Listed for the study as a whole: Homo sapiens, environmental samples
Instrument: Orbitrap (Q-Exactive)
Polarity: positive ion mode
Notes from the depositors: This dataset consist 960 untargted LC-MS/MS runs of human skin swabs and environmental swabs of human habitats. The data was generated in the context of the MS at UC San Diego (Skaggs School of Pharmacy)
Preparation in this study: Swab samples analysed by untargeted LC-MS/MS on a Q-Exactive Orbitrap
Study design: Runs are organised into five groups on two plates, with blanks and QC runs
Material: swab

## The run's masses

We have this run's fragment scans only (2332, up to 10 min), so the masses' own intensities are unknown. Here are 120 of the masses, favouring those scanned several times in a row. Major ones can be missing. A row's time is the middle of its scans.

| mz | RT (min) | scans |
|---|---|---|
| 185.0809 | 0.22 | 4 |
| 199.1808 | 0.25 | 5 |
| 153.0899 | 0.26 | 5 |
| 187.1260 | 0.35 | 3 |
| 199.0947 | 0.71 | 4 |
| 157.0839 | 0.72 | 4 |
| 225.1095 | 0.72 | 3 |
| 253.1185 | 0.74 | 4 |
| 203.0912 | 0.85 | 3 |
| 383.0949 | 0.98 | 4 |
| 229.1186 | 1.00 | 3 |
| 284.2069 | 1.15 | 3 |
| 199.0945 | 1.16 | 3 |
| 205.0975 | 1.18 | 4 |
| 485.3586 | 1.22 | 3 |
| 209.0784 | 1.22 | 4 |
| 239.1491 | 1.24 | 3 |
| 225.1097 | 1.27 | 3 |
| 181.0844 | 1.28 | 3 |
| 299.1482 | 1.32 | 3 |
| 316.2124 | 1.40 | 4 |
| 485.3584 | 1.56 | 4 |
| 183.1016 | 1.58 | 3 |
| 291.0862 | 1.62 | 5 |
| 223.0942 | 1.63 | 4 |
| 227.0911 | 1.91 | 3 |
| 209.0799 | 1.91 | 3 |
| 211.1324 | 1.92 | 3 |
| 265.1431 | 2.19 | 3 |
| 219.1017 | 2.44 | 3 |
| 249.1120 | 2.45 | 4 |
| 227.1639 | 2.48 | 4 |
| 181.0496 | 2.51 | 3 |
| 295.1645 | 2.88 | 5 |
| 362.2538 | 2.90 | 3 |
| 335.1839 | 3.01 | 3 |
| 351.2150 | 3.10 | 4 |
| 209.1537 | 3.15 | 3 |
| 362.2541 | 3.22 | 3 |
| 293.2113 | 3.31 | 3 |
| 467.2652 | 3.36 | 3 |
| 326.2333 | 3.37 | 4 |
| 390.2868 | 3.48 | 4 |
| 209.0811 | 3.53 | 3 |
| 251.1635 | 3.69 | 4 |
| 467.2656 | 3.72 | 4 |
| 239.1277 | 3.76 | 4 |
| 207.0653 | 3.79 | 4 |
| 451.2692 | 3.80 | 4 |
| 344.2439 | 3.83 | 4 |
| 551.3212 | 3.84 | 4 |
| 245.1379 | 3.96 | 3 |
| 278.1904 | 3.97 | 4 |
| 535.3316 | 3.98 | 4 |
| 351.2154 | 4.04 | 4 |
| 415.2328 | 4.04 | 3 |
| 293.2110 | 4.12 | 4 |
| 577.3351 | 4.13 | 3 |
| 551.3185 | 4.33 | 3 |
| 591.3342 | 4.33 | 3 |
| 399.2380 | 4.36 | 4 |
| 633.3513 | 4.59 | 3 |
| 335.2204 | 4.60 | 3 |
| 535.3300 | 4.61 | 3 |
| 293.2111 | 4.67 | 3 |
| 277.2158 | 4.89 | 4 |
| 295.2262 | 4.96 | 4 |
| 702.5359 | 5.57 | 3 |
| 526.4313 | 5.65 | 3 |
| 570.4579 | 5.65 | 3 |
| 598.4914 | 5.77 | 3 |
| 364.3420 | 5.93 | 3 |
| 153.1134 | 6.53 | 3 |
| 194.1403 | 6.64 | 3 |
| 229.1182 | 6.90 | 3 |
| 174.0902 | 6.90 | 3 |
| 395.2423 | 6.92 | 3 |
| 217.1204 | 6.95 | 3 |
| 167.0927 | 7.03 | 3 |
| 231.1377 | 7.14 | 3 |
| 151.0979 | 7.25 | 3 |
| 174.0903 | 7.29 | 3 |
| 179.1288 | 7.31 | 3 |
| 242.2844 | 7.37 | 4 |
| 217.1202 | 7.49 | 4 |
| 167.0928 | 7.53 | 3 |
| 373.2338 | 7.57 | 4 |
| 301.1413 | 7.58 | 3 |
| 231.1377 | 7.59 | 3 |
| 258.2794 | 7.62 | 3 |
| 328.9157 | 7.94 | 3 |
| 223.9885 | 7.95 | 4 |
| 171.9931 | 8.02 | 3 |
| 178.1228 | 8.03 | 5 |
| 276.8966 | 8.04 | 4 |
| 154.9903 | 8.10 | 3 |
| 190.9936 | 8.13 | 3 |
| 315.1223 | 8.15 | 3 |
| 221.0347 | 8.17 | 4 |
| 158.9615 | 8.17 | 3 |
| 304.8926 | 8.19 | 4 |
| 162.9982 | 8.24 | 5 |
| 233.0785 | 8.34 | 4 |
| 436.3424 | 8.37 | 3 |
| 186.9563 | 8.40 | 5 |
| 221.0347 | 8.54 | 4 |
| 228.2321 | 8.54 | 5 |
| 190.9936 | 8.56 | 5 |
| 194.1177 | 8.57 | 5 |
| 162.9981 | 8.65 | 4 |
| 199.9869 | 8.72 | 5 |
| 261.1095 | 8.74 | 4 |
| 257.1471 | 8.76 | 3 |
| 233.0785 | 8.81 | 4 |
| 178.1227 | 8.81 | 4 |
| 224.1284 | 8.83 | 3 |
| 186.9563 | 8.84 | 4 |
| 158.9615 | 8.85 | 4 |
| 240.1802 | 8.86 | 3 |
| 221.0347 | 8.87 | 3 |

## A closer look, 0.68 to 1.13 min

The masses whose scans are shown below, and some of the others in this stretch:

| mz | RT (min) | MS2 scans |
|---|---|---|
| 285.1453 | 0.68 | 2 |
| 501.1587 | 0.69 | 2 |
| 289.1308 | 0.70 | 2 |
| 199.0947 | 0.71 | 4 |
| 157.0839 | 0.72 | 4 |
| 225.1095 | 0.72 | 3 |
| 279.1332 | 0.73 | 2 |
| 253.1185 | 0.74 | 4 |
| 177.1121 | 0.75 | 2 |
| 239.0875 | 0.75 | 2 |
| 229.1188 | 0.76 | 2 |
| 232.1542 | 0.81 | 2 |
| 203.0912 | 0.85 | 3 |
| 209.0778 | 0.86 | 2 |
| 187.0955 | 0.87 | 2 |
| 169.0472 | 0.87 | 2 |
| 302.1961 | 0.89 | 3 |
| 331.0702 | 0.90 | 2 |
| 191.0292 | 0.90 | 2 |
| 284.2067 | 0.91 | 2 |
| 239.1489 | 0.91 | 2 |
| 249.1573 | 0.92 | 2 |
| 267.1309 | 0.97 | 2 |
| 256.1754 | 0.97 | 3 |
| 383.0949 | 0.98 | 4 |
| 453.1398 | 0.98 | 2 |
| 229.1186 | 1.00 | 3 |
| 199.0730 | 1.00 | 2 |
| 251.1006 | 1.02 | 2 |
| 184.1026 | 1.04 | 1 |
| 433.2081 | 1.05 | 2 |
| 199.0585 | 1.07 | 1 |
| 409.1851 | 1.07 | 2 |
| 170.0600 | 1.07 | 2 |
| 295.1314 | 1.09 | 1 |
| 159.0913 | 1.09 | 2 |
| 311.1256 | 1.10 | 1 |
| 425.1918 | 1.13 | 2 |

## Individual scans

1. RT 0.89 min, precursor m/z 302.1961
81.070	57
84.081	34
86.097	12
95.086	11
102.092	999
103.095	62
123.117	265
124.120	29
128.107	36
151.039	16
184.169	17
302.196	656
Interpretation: Fragments: 123.117 C9H15+, 102.092 C5H12NO+, 81.070 C6H9+. Tentatively CC1(C)CC(OC(=O)CCC(=O)O)CC(C)(C)N1CCO (C15H27NO5, [M+H]+).
Candidates for C15H27NO5 [M+H]+, with the chance of each:
CC1(C)CC(OC(=O)CCC(=O)O)CC(C)(C)N1CCO (0.66)
CC1(C)CC(O)CC(C)(C)N1CCOC(=O)CCC(=O)O (0.05)
CCON1C(C)(C)CC(OC(=O)CCC(=O)O)CC1(C)C (0.04)
CC(O)N1C(C)(C)CC(OC(=O)CCC(=O)O)CC1(C)C (0.03)
something else (0.22)

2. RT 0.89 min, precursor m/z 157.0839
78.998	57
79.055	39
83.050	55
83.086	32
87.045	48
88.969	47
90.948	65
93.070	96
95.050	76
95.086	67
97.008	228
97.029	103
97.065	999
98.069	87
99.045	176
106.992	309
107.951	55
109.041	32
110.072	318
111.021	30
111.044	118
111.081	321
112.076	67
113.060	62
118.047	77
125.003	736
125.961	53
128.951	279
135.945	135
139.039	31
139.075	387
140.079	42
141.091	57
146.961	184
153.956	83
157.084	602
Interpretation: Tentative composition C6H14NaO3+. The call may need more than this one scan.

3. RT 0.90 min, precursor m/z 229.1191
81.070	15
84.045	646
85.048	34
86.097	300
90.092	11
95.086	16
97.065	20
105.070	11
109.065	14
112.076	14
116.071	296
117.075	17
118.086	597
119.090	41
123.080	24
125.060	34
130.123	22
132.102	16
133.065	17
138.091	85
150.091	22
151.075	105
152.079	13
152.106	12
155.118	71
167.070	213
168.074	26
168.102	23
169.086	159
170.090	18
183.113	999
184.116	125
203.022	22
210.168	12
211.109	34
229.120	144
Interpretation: C10H17N2O4+; most likely C10H16N2O4 as [M+H]+. No structure assigned. This scan alone may not settle the call.

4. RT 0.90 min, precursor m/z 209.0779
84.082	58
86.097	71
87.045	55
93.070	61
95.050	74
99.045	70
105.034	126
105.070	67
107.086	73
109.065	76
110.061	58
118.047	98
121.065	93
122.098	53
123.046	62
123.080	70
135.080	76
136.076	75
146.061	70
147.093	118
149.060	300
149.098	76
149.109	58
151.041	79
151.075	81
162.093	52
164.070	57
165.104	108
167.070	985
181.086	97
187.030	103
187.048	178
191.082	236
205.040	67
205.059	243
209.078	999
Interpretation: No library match. No formula scored well. Small ions: 109.065 C7H9O+, 107.086 C8H11+, 99.045 C5H7O2+, 95.050 C6H7O+, 93.070 C7H9+.

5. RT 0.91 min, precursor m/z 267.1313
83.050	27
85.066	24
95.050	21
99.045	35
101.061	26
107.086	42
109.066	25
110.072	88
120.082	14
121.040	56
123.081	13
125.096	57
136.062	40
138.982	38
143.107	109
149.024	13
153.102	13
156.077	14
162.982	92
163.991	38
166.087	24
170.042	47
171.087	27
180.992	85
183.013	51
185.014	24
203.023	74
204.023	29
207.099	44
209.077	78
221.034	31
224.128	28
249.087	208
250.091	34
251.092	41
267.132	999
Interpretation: Ion formula C11H20N2NaO4+; adduct and structure open. This ion alone may not settle the call.

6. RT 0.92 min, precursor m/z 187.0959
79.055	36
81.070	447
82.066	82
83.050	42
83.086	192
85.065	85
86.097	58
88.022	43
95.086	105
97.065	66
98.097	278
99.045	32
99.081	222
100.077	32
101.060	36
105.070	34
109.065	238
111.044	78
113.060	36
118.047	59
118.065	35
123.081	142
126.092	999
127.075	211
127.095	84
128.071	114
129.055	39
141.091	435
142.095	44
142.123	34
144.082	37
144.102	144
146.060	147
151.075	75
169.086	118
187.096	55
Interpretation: Fragments: 141.091 C8H13O2+, 81.070 C6H9+. C9H15O4+; most likely C9H14O4 as [M+H]+. No structure assigned.

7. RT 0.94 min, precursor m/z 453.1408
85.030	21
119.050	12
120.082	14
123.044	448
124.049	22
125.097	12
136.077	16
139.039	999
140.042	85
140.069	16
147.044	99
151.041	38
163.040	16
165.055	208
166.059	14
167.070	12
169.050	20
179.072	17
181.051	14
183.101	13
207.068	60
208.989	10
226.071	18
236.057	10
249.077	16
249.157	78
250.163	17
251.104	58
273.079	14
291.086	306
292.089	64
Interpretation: Peaks explained: 291.086 C15H15O6+, 165.055 C9H9O3+, 147.044 C9H7O2+, 139.039 C7H7O3+, 123.044 C7H7O2+. [M+H]+ of C21H24O11; a weak lead is Catechin 7-O-glucopyranoside, OCC1OC(Oc2cc(O)c3c(c2)OC(c2ccc(O)c(O)c2)C(O)C3)C(O)C(O)C1O or something close to it.

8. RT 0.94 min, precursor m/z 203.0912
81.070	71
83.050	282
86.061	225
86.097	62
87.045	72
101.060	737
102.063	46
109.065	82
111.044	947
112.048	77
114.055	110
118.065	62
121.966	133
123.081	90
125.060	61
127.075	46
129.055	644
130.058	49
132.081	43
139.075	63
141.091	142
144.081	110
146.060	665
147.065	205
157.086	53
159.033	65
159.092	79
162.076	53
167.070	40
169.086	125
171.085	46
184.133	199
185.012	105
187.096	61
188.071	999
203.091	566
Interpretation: Fragments: 129.055 C6H9O3+, 111.044 C6H7O2+, 101.060 C5H9O2+, 83.050 C5H7O+. Tentative composition C9H15O5+.

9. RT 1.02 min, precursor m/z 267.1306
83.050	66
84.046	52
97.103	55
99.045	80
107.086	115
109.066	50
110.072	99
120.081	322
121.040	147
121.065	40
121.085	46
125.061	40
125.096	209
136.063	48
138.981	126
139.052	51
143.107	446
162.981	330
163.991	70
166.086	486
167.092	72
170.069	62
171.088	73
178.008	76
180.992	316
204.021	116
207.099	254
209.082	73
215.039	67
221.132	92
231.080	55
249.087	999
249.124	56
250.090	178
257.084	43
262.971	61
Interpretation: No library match. No formula scored well. Small ions: 107.086 C8H11+.

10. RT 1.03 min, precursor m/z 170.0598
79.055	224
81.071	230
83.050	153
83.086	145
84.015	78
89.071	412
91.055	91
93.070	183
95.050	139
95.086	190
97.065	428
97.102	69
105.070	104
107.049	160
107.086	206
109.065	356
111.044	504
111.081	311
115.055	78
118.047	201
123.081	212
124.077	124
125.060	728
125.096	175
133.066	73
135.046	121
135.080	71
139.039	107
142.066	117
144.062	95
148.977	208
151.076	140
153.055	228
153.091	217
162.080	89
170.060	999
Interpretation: Ion formula C11H8NO+; adduct and structure open. This ion alone may not settle the call. Some main peaks are unassigned, so the spectrum may be mixed.

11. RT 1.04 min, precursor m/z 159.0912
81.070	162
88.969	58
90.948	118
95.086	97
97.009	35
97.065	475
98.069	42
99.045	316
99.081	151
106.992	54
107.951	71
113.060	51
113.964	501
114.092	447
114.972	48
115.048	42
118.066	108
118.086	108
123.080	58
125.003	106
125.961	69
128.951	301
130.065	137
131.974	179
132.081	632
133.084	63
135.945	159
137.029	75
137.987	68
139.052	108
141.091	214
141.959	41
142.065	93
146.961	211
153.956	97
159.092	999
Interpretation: Tentative composition C10H11N2+. This scan alone may not settle the call. Some main peaks are unassigned, so the spectrum may be mixed.

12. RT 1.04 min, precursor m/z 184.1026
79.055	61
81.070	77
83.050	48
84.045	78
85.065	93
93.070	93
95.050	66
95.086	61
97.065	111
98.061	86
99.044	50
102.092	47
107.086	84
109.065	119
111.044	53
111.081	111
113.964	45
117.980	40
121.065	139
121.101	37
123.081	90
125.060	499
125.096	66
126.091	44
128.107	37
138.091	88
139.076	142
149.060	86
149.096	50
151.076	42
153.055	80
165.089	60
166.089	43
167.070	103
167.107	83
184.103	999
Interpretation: Tentative composition C6H11N6O+. What was isolated is the M+1 isotope of that ion.

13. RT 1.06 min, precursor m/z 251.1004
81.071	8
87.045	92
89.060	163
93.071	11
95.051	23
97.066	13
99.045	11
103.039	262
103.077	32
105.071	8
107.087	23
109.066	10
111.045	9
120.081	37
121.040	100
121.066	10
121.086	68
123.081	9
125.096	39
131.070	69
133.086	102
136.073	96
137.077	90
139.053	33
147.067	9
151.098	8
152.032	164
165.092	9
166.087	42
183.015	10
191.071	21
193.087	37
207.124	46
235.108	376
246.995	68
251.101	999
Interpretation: Elutes with scan 3, and together they fit one molecule, C10H16N2O4, as [M+H]+ there and [M+Na]+ here. The ion is then C10H16N2NaO4+.
Candidates for C10H16N2O4 [M+Na]+, with the chance of each:
3-(3,6-dioxo-5-propan-2-ylpiperazin-2-yl)propanoic acid, CC(C)C1NC(=O)C(CCC(=O)O)NC1=O (0.23)
something else (0.77)

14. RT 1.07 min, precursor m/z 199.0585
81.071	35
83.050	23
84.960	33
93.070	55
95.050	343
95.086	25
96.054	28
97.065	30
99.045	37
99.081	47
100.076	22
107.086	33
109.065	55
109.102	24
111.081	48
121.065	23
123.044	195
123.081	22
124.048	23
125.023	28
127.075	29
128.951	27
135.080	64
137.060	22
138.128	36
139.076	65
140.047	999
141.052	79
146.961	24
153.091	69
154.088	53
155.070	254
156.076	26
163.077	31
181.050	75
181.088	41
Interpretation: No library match. Ranked ion formulas (unconfirmed): C7H12NaO5+, score 0.14. Small ions: 109.065 C7H9O+.

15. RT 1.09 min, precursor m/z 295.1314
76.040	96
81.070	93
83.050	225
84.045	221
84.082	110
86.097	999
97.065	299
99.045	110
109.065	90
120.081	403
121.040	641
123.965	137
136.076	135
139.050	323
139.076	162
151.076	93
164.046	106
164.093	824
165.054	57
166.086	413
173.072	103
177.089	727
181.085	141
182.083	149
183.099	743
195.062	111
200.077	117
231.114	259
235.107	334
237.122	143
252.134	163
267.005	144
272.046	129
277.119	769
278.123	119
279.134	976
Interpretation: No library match. No formula scored well. Small ions: 120.081 C8H10N+, 97.065 C6H9O+, 86.097 C5H12N+, 84.045 C4H6NO+, 83.050 C5H7O+. Often a marker: 120.081 (phenylalanine immonium), 86.097 (leucine or isoleucine immonium), 84.045 (glutamate or glutamine fragment); isomers are possible.

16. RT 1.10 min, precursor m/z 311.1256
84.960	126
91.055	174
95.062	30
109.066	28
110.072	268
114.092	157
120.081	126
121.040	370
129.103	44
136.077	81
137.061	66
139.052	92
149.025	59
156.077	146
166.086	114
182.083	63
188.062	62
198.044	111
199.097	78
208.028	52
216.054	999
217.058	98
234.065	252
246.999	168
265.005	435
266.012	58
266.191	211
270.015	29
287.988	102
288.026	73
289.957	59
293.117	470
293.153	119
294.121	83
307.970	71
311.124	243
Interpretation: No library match. No formula scored well. Small ions: 156.077 C6H10N3O2+, 136.077 C8H10NO+, 120.081 C8H10N+, 114.092 C6H12NO+, 91.055 C7H7+. Often a marker: 91.055 (benzyl or tropylium); isomers are possible.

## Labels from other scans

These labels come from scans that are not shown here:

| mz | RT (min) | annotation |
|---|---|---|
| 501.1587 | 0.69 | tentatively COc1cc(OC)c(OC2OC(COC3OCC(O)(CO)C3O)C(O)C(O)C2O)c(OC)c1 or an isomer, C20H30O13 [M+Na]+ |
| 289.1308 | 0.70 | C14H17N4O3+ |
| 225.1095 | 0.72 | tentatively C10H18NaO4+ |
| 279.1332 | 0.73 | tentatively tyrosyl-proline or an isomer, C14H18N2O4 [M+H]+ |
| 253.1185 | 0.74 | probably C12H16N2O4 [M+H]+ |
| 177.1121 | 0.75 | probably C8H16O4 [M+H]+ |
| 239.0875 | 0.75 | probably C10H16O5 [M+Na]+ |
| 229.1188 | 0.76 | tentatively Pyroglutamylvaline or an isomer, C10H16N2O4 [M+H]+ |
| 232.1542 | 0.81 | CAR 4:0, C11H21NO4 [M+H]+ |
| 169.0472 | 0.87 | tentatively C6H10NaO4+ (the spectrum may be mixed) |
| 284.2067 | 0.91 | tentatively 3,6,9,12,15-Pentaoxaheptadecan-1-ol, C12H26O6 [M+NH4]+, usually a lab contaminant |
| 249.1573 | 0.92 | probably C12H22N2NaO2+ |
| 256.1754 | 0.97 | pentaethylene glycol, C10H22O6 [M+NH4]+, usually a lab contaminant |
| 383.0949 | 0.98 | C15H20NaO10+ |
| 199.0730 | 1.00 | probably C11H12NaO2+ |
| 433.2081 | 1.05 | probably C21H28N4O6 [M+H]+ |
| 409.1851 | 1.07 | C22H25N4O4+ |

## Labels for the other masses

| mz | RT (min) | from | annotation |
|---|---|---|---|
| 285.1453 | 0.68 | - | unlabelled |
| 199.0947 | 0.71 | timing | probably [M+Na]+ of the molecule that gives 177.1121 (C8H16O4) |
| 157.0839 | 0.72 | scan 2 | tentatively C6H14NaO3+ |
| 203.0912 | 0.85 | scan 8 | tentatively C9H15O5+ |
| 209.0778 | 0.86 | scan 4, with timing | probably [M+Na]+ of the molecule that gives 187.0955 (C9H14O4) |
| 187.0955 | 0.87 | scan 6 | probably C9H14O4 [M+H]+ |
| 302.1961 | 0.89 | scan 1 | tentatively CC1(C)CC(OC(=O)CCC(=O)O)CC(C)(C)N1CCO, C15H27NO5 [M+H]+, usually a lab contaminant |
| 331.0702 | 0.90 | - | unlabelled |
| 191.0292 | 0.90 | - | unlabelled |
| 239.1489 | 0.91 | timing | probably [M+H]+ of the molecule that gives 256.1754 (pentaethylene glycol), usually a lab contaminant |
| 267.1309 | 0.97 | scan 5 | probably C11H20N2NaO4+ |
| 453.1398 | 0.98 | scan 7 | tentatively Catechin 7-O-glucopyranoside or an isomer, C21H24O11 [M+H]+ |
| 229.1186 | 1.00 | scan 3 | probably C10H16N2O4 [M+H]+ |
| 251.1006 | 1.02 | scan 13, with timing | probably [M+Na]+ of the molecule that gives 229.1186 (C10H16N2O4) |
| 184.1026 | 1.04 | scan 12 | perhaps an isotope peak of C6H11N6O+ |
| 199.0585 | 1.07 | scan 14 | unlabelled |
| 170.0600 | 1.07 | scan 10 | probably C11H8NO+ (the spectrum may be mixed) |
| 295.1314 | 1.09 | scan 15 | unlabelled |
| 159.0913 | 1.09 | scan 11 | tentatively C10H11N2+ (the spectrum may be mixed) |
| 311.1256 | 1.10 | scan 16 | unlabelled |
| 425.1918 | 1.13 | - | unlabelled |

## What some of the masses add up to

- At 0.75 min, 2 masses probably come from one molecule, C8H16O4: 177.1121 [M+H]+ and 199.0947 [M+Na]+.
- At 0.87 min, 2 masses probably come from one molecule, C9H14O4: 187.0955 [M+H]+ and 209.0778 [M+Na]+.
- At 0.97 min, 2 masses probably come from one molecule, pentaethylene glycol (C10H22O6), usually a lab contaminant: 256.1754 [M+NH4]+ and 239.1489 [M+H]+.
- At 1.00 min, 2 masses probably come from one molecule, C10H16N2O4: 229.1186 [M+H]+ and 251.1006 [M+Na]+.